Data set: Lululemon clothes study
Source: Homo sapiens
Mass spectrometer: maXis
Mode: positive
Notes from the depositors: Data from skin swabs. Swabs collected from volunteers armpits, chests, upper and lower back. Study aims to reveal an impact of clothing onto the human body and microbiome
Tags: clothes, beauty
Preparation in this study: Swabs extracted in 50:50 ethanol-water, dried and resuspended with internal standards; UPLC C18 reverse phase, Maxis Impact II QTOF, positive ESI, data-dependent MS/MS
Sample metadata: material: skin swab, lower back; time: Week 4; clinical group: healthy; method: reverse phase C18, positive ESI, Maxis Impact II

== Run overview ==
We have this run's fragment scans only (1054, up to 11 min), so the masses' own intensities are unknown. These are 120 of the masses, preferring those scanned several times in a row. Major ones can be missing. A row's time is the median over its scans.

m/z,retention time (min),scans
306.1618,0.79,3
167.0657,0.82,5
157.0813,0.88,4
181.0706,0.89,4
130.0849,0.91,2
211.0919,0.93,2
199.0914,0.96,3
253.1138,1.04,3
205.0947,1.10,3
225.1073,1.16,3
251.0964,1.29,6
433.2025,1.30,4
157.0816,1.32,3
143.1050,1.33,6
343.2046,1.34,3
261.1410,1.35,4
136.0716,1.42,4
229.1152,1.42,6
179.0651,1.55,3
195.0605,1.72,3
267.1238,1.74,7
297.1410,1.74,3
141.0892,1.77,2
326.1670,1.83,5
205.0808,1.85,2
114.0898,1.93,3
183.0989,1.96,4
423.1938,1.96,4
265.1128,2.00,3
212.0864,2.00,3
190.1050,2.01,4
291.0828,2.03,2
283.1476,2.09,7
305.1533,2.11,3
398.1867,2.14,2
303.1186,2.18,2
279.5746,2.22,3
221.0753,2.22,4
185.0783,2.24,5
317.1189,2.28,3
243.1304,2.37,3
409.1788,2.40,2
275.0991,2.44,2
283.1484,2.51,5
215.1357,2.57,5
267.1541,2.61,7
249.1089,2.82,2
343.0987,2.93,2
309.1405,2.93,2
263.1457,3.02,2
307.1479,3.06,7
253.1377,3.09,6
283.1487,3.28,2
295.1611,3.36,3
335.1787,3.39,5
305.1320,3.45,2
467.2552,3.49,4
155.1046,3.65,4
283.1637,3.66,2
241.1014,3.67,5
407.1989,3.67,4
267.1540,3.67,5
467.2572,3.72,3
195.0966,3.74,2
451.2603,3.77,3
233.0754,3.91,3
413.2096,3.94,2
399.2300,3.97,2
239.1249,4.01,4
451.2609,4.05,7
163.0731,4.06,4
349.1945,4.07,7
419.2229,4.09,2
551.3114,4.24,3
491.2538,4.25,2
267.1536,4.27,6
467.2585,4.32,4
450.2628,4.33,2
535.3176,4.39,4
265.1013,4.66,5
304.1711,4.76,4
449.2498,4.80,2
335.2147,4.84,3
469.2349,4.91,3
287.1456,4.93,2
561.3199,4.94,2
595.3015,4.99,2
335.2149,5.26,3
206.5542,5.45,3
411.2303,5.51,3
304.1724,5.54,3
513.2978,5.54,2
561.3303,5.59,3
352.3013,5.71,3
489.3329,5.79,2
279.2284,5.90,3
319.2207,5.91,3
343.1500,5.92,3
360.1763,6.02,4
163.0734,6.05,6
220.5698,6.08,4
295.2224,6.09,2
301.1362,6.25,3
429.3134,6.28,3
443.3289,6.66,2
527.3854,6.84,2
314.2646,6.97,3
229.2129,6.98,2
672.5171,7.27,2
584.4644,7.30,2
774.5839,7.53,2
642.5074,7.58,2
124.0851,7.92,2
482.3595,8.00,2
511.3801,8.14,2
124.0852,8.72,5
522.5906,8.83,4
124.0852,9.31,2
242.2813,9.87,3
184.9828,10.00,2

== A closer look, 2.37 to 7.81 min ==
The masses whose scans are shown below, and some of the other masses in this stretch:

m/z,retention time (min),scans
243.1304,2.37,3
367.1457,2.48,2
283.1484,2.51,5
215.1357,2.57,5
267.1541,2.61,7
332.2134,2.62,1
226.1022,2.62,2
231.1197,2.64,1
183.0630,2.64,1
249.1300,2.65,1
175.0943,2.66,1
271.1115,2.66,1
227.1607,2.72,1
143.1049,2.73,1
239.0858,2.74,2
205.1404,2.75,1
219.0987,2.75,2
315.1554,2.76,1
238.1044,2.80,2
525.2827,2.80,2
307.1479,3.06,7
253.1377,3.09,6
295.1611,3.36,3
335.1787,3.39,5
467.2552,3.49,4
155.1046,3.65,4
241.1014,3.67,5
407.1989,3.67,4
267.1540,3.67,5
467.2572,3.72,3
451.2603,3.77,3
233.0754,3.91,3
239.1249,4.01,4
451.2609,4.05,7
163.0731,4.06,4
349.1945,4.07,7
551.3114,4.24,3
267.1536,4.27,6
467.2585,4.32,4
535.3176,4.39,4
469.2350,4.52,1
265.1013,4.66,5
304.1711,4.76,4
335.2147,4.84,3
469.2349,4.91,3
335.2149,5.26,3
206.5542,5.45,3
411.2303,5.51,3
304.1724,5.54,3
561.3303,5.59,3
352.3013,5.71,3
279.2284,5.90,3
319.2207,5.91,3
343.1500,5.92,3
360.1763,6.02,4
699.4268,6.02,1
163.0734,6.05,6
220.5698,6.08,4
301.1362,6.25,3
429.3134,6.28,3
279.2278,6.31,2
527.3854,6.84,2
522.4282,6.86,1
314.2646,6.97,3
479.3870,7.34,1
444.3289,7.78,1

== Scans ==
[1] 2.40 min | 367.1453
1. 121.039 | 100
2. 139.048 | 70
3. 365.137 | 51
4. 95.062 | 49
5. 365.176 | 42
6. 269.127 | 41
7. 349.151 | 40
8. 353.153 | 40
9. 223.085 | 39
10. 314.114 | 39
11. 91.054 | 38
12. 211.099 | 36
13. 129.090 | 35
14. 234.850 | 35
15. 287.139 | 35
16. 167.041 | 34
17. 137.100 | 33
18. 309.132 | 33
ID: Fragments with one fitting formula: 95.062 C5H7N2+. No formula scored well. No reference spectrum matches.

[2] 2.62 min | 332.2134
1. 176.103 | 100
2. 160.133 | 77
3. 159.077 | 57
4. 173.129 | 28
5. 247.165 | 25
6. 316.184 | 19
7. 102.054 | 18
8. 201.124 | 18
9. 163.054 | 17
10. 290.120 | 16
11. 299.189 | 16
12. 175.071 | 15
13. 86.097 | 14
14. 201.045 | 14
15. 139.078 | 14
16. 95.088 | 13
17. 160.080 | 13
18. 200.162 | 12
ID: Fragments with one fitting formula: 102.054 C4H8NO2+, 86.097 C5H12N+. No formula scored well. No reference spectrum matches.

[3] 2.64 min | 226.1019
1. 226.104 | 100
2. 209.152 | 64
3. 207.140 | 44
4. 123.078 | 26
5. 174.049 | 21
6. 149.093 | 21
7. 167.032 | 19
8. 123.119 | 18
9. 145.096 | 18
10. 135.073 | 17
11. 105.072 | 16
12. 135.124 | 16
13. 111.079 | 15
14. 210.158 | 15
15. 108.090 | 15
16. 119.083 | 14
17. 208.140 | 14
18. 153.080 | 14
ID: Tentative composition C9H17NNaO4+. Another ion of the same compound would help confirm this.

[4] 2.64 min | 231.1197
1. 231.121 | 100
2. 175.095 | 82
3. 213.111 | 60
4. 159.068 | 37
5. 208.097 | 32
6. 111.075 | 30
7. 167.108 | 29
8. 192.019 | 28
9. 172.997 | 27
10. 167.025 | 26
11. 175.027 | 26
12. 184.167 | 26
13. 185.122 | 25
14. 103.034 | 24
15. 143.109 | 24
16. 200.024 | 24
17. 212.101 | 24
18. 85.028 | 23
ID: Tentative composition C11H19O5+. A better scan would help confirm this. Much of the strong signal is not assigned to this ion.

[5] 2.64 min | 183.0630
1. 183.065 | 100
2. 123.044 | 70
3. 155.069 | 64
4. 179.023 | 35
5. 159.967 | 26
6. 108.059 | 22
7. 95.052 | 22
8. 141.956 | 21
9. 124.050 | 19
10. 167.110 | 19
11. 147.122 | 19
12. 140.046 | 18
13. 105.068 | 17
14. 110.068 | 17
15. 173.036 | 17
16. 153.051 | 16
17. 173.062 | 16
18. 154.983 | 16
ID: Ion formula C9H11O4+; adduct and structure open. A better scan would help confirm this.

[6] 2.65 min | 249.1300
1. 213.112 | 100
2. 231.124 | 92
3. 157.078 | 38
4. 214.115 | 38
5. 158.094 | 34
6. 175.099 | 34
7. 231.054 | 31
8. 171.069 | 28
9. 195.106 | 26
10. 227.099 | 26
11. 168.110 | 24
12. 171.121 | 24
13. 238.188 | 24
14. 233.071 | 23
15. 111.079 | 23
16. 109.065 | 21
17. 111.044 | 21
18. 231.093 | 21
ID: Ion formula C11H21O6+; adduct and structure open. A better scan would help confirm this. Much of the strong signal is not assigned to this ion.

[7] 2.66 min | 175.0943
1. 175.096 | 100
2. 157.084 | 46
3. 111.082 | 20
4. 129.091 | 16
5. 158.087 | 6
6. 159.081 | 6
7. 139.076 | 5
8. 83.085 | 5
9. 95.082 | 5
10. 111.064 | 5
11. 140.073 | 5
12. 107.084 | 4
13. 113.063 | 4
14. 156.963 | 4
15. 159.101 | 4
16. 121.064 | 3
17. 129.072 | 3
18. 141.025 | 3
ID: Ion C8H15O4+, likely [M+H]+ of C8H14O4; structure open. A better scan would help confirm this. Estimated probability 0.80.
Ranked candidates for C8H14O4 [M+H]+:
- Suberic acid, O=C(O)CCCCCCC(=O)O (12%)
- something else (88%)
Peak formulas, by exact mass:
- m/z 83.085 C6H11+ (loss of C2H4O4)
- m/z 111.082 C7H11O+ (loss of CH2O2 + H2O)
- m/z 121.064 C8H9O+ (loss of 3 H2O)
- m/z 129.091 C7H13O2+ (loss of CH2O2)
- m/z 139.076 C8H11O2+ (loss of 2 H2O)
- m/z 157.084 C8H13O3+ (loss of H2O)
- m/z 175.096 precursor

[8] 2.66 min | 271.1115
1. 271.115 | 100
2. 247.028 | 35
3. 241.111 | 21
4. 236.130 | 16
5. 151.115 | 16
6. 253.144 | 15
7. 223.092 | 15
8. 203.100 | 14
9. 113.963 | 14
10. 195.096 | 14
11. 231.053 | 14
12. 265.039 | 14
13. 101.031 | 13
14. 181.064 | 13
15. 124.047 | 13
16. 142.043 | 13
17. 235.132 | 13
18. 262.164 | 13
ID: Tentative composition C11H20NaO6+. Another ion of the same compound would help confirm this. Much of the strong signal is not assigned to this ion.

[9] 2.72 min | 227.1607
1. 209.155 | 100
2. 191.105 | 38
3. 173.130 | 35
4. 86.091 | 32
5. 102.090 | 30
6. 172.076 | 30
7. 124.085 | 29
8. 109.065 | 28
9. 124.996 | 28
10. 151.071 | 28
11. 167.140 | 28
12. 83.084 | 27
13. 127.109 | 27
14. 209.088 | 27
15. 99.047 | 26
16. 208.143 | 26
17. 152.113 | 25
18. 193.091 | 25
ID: Neutral losses: 3 H2O to 173.130, C2H4O2 to 167.140. No formula scored well. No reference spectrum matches.

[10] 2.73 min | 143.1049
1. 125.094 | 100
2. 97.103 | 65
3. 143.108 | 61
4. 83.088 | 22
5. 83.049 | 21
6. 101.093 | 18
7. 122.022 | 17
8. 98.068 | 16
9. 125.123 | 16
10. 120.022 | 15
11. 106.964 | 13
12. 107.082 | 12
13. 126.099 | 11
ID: Ion C8H15O2+, likely [M+H]+ of C8H14O2; structure open. Estimated probability 0.89. Likely class: Lactones. A better scan would help confirm this.
Ranked candidates for C8H14O2 [M+H]+:
- CCCC1CCCC(=O)O1 (31%)
- gamma-Octanolactone, CCCCC1CCC(=O)O1 (10%)
- something else (59%)
Peak formulas, by exact mass:
- m/z 83.049 C5H7O+ (loss of C3H8O)
- m/z 97.103 C7H13+ (loss of CH2O2)
- m/z 125.094 C8H13O+ (loss of H2O)
- m/z 143.108 precursor

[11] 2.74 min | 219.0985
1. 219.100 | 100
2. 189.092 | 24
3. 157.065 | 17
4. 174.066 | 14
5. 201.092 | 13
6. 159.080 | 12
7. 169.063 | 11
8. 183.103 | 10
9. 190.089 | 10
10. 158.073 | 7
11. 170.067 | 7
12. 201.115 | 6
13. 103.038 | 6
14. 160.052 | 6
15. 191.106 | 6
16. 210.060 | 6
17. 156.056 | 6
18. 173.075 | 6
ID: Tentative composition C13H15O3+. A better scan would help confirm this.

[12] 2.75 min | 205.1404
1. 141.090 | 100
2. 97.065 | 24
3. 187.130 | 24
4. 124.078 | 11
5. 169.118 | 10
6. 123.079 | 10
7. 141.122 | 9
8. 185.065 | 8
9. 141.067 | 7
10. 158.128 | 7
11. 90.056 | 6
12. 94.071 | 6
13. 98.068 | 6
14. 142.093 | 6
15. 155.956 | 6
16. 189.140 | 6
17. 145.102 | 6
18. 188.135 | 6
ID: Neutral losses: H2O to 187.130, 2 H2O to 169.118. No formula scored well. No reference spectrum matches.

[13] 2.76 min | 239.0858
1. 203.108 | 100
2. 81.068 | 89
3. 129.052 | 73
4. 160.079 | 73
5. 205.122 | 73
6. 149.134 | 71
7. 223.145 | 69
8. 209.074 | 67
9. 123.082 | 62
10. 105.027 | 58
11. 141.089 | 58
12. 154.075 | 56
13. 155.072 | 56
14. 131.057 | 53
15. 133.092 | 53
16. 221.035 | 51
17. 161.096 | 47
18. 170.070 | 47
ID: Tentative composition C10H16NaO5+. Another ion of the same compound would help confirm this.

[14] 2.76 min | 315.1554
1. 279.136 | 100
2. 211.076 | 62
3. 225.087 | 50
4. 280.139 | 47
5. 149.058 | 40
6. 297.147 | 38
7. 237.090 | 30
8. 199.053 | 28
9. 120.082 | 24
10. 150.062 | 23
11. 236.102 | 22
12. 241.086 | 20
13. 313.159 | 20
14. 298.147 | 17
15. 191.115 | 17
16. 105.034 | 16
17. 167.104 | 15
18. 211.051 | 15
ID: Neutral losses: H2O to 297.147, 2 H2O to 279.136. No formula scored well. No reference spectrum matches.

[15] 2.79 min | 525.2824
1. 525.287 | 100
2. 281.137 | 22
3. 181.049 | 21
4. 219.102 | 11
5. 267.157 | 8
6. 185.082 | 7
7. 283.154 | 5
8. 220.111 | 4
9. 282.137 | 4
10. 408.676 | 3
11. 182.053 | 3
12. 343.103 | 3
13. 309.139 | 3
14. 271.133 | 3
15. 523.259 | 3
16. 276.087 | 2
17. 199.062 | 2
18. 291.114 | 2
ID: [M+Na]+ of C22H46O12; best candidate, uncertain: undecaethylene glycol, OCCOCCOCCOCCOCCOCCOCCOCCOCCOCCOCCO. Another ion of the same compound would help confirm this. Estimated probability 0.54.
Peak formulas, by exact mass:
- m/z 185.082 C9H13O4+
- m/z 199.062 C9H11O5+
- m/z 219.102 C13H15O3+
- m/z 525.287 precursor

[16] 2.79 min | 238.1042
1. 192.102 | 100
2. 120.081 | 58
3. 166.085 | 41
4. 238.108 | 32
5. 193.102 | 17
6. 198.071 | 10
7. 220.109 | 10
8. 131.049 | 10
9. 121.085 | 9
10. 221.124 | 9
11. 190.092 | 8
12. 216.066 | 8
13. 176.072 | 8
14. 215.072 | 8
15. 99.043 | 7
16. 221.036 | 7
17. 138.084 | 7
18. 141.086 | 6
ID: [M+H]+ of C12H15NO4; best candidate, uncertain: N-lactoyl-phenylalanine, CC(O)C(=O)NC(Cc1ccccc1)C(=O)O. Estimated probability 0.56. Likely class: Carboxylic acids and derivatives. A better scan would help confirm this.
Ranked candidates for C12H15NO4 [M+H]+:
- N-lactoyl-phenylalanine, CC(O)C(=O)NC(Cc1ccccc1)C(=O)O (56%)
- 3-hydroxypropionyl phenylalanine, O=C(CCO)NC(Cc1ccccc1)C(=O)O (6%)
- something else (38%)
Peak formulas, by exact mass:
- m/z 99.043 C5H7O2+ (loss of C7H9NO2)
- m/z 120.081 C8H10N+ (loss of C4H6O4)
- m/z 131.049 C9H7O+ (loss of C3H9NO3)
- m/z 166.085 C9H12NO2+ (loss of C3H4O2)
- m/z 176.072 C10H10NO2+ (loss of C2H6O2)
- m/z 192.102 C11H14NO2+ (loss of CH2O2)
- m/z 238.108 precursor

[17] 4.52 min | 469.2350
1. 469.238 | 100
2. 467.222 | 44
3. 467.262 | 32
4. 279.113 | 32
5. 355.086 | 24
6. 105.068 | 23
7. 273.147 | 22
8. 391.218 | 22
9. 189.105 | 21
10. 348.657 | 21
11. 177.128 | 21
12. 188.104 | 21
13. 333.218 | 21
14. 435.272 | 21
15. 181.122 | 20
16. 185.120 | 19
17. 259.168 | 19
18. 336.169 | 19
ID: Tentative composition C26H38KO5+. Another ion of the same compound would help confirm this.

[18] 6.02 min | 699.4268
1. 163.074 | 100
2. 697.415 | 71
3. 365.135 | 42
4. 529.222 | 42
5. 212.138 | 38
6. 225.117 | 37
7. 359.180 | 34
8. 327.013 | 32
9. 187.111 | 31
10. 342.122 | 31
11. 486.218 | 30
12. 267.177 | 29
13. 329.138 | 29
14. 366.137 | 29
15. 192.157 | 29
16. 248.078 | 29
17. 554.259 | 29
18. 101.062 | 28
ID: Ranked ion formulas (unconfirmed): C42H56FN4O4+ 0.18. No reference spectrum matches.

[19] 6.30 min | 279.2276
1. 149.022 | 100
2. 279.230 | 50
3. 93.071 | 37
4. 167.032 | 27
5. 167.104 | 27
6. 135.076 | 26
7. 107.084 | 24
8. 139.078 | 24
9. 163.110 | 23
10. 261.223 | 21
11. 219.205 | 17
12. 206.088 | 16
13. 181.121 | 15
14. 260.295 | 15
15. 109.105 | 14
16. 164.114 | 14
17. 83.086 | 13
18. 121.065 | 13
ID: Neutral losses: C2H4O2 to 219.205. Fragments with one fitting formula: 83.086 C6H11+. No formula scored well. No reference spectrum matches.

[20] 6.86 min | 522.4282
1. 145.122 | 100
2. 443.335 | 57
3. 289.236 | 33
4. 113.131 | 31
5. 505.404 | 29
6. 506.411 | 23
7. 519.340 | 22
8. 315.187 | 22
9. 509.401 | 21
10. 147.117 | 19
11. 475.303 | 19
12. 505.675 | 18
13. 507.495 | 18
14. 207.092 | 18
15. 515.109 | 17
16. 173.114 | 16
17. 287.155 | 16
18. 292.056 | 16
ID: Neutral losses: NH3 to 505.404. Fragments with one fitting formula: 113.131 C8H17+. Ranked ion formulas (unconfirmed): C30H56N3O4+ 0.35. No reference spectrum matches.

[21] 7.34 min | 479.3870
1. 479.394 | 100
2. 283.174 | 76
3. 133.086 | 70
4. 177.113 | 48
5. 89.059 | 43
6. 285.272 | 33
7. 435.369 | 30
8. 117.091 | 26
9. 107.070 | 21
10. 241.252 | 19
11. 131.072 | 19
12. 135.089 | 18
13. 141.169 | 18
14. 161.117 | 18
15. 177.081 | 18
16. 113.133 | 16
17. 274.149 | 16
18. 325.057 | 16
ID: Fragments with one fitting formula: 113.133 C8H17+, 107.070 C4H11O3+, 89.059 C4H9O2+. Possible markers: 89.059 (polyethylene glycol unit). No formula scored well. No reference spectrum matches.

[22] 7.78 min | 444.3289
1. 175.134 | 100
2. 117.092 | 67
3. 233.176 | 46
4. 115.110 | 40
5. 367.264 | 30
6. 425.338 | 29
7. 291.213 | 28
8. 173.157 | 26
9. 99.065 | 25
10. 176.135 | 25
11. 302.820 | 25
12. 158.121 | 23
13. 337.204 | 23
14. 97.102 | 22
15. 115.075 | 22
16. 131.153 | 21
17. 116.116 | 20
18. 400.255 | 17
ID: Fragments with one fitting formula: 131.153 C7H19N2+, 99.065 C3H7N4+, 97.102 C7H13+. No formula scored well. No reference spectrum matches.

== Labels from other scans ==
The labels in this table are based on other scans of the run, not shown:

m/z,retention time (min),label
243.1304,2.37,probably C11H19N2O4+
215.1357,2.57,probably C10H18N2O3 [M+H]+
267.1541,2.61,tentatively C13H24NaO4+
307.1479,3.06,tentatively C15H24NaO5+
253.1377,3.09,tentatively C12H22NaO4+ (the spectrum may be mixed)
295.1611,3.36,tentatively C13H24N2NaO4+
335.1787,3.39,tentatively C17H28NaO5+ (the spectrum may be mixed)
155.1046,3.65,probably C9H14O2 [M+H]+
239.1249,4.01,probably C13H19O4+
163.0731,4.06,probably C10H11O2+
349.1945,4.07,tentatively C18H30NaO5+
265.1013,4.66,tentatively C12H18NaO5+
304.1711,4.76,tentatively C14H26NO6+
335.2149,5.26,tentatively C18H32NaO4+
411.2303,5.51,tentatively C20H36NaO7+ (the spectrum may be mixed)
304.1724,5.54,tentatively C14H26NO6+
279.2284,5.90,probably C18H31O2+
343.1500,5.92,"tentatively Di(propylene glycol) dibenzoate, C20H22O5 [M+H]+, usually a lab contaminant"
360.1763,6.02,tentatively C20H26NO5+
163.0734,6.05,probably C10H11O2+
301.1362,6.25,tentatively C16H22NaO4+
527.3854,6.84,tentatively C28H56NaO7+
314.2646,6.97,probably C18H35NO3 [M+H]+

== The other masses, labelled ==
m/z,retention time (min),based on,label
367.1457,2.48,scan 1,not assigned
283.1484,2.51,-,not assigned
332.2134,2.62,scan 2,not assigned
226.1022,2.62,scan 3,tentatively C9H17NNaO4+
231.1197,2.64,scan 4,tentatively C11H19O5+ (the spectrum may be mixed)
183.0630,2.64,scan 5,probably C9H11O4+
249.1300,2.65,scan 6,probably C11H21O6+ (the spectrum may be mixed)
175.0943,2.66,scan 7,probably C8H14O4 [M+H]+
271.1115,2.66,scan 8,tentatively C11H20NaO6+ (the spectrum may be mixed)
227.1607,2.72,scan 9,not assigned
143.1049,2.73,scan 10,probably C8H14O2 [M+H]+
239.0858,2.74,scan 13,tentatively C10H16NaO5+
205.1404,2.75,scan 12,not assigned
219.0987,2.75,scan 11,tentatively C13H15O3+
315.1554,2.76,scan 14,not assigned
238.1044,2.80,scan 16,"tentatively N-lactoyl-phenylalanine, C12H15NO4 [M+H]+"
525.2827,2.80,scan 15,"tentatively undecaethylene glycol, C22H46O12 [M+Na]+, usually a lab contaminant"
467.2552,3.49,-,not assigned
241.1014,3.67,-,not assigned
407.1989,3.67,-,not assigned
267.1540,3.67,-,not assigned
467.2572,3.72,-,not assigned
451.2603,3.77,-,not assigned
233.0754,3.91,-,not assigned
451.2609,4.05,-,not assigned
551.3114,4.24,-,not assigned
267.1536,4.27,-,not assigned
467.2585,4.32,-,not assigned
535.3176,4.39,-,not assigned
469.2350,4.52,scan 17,tentatively C26H38KO5+
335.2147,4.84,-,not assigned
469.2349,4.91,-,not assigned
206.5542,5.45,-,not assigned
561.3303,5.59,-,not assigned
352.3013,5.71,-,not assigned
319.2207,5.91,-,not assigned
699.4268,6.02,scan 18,not assigned
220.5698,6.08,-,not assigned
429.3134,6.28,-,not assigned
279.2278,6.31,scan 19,not assigned
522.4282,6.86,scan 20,not assigned
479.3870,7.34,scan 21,not assigned
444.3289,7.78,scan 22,not assigned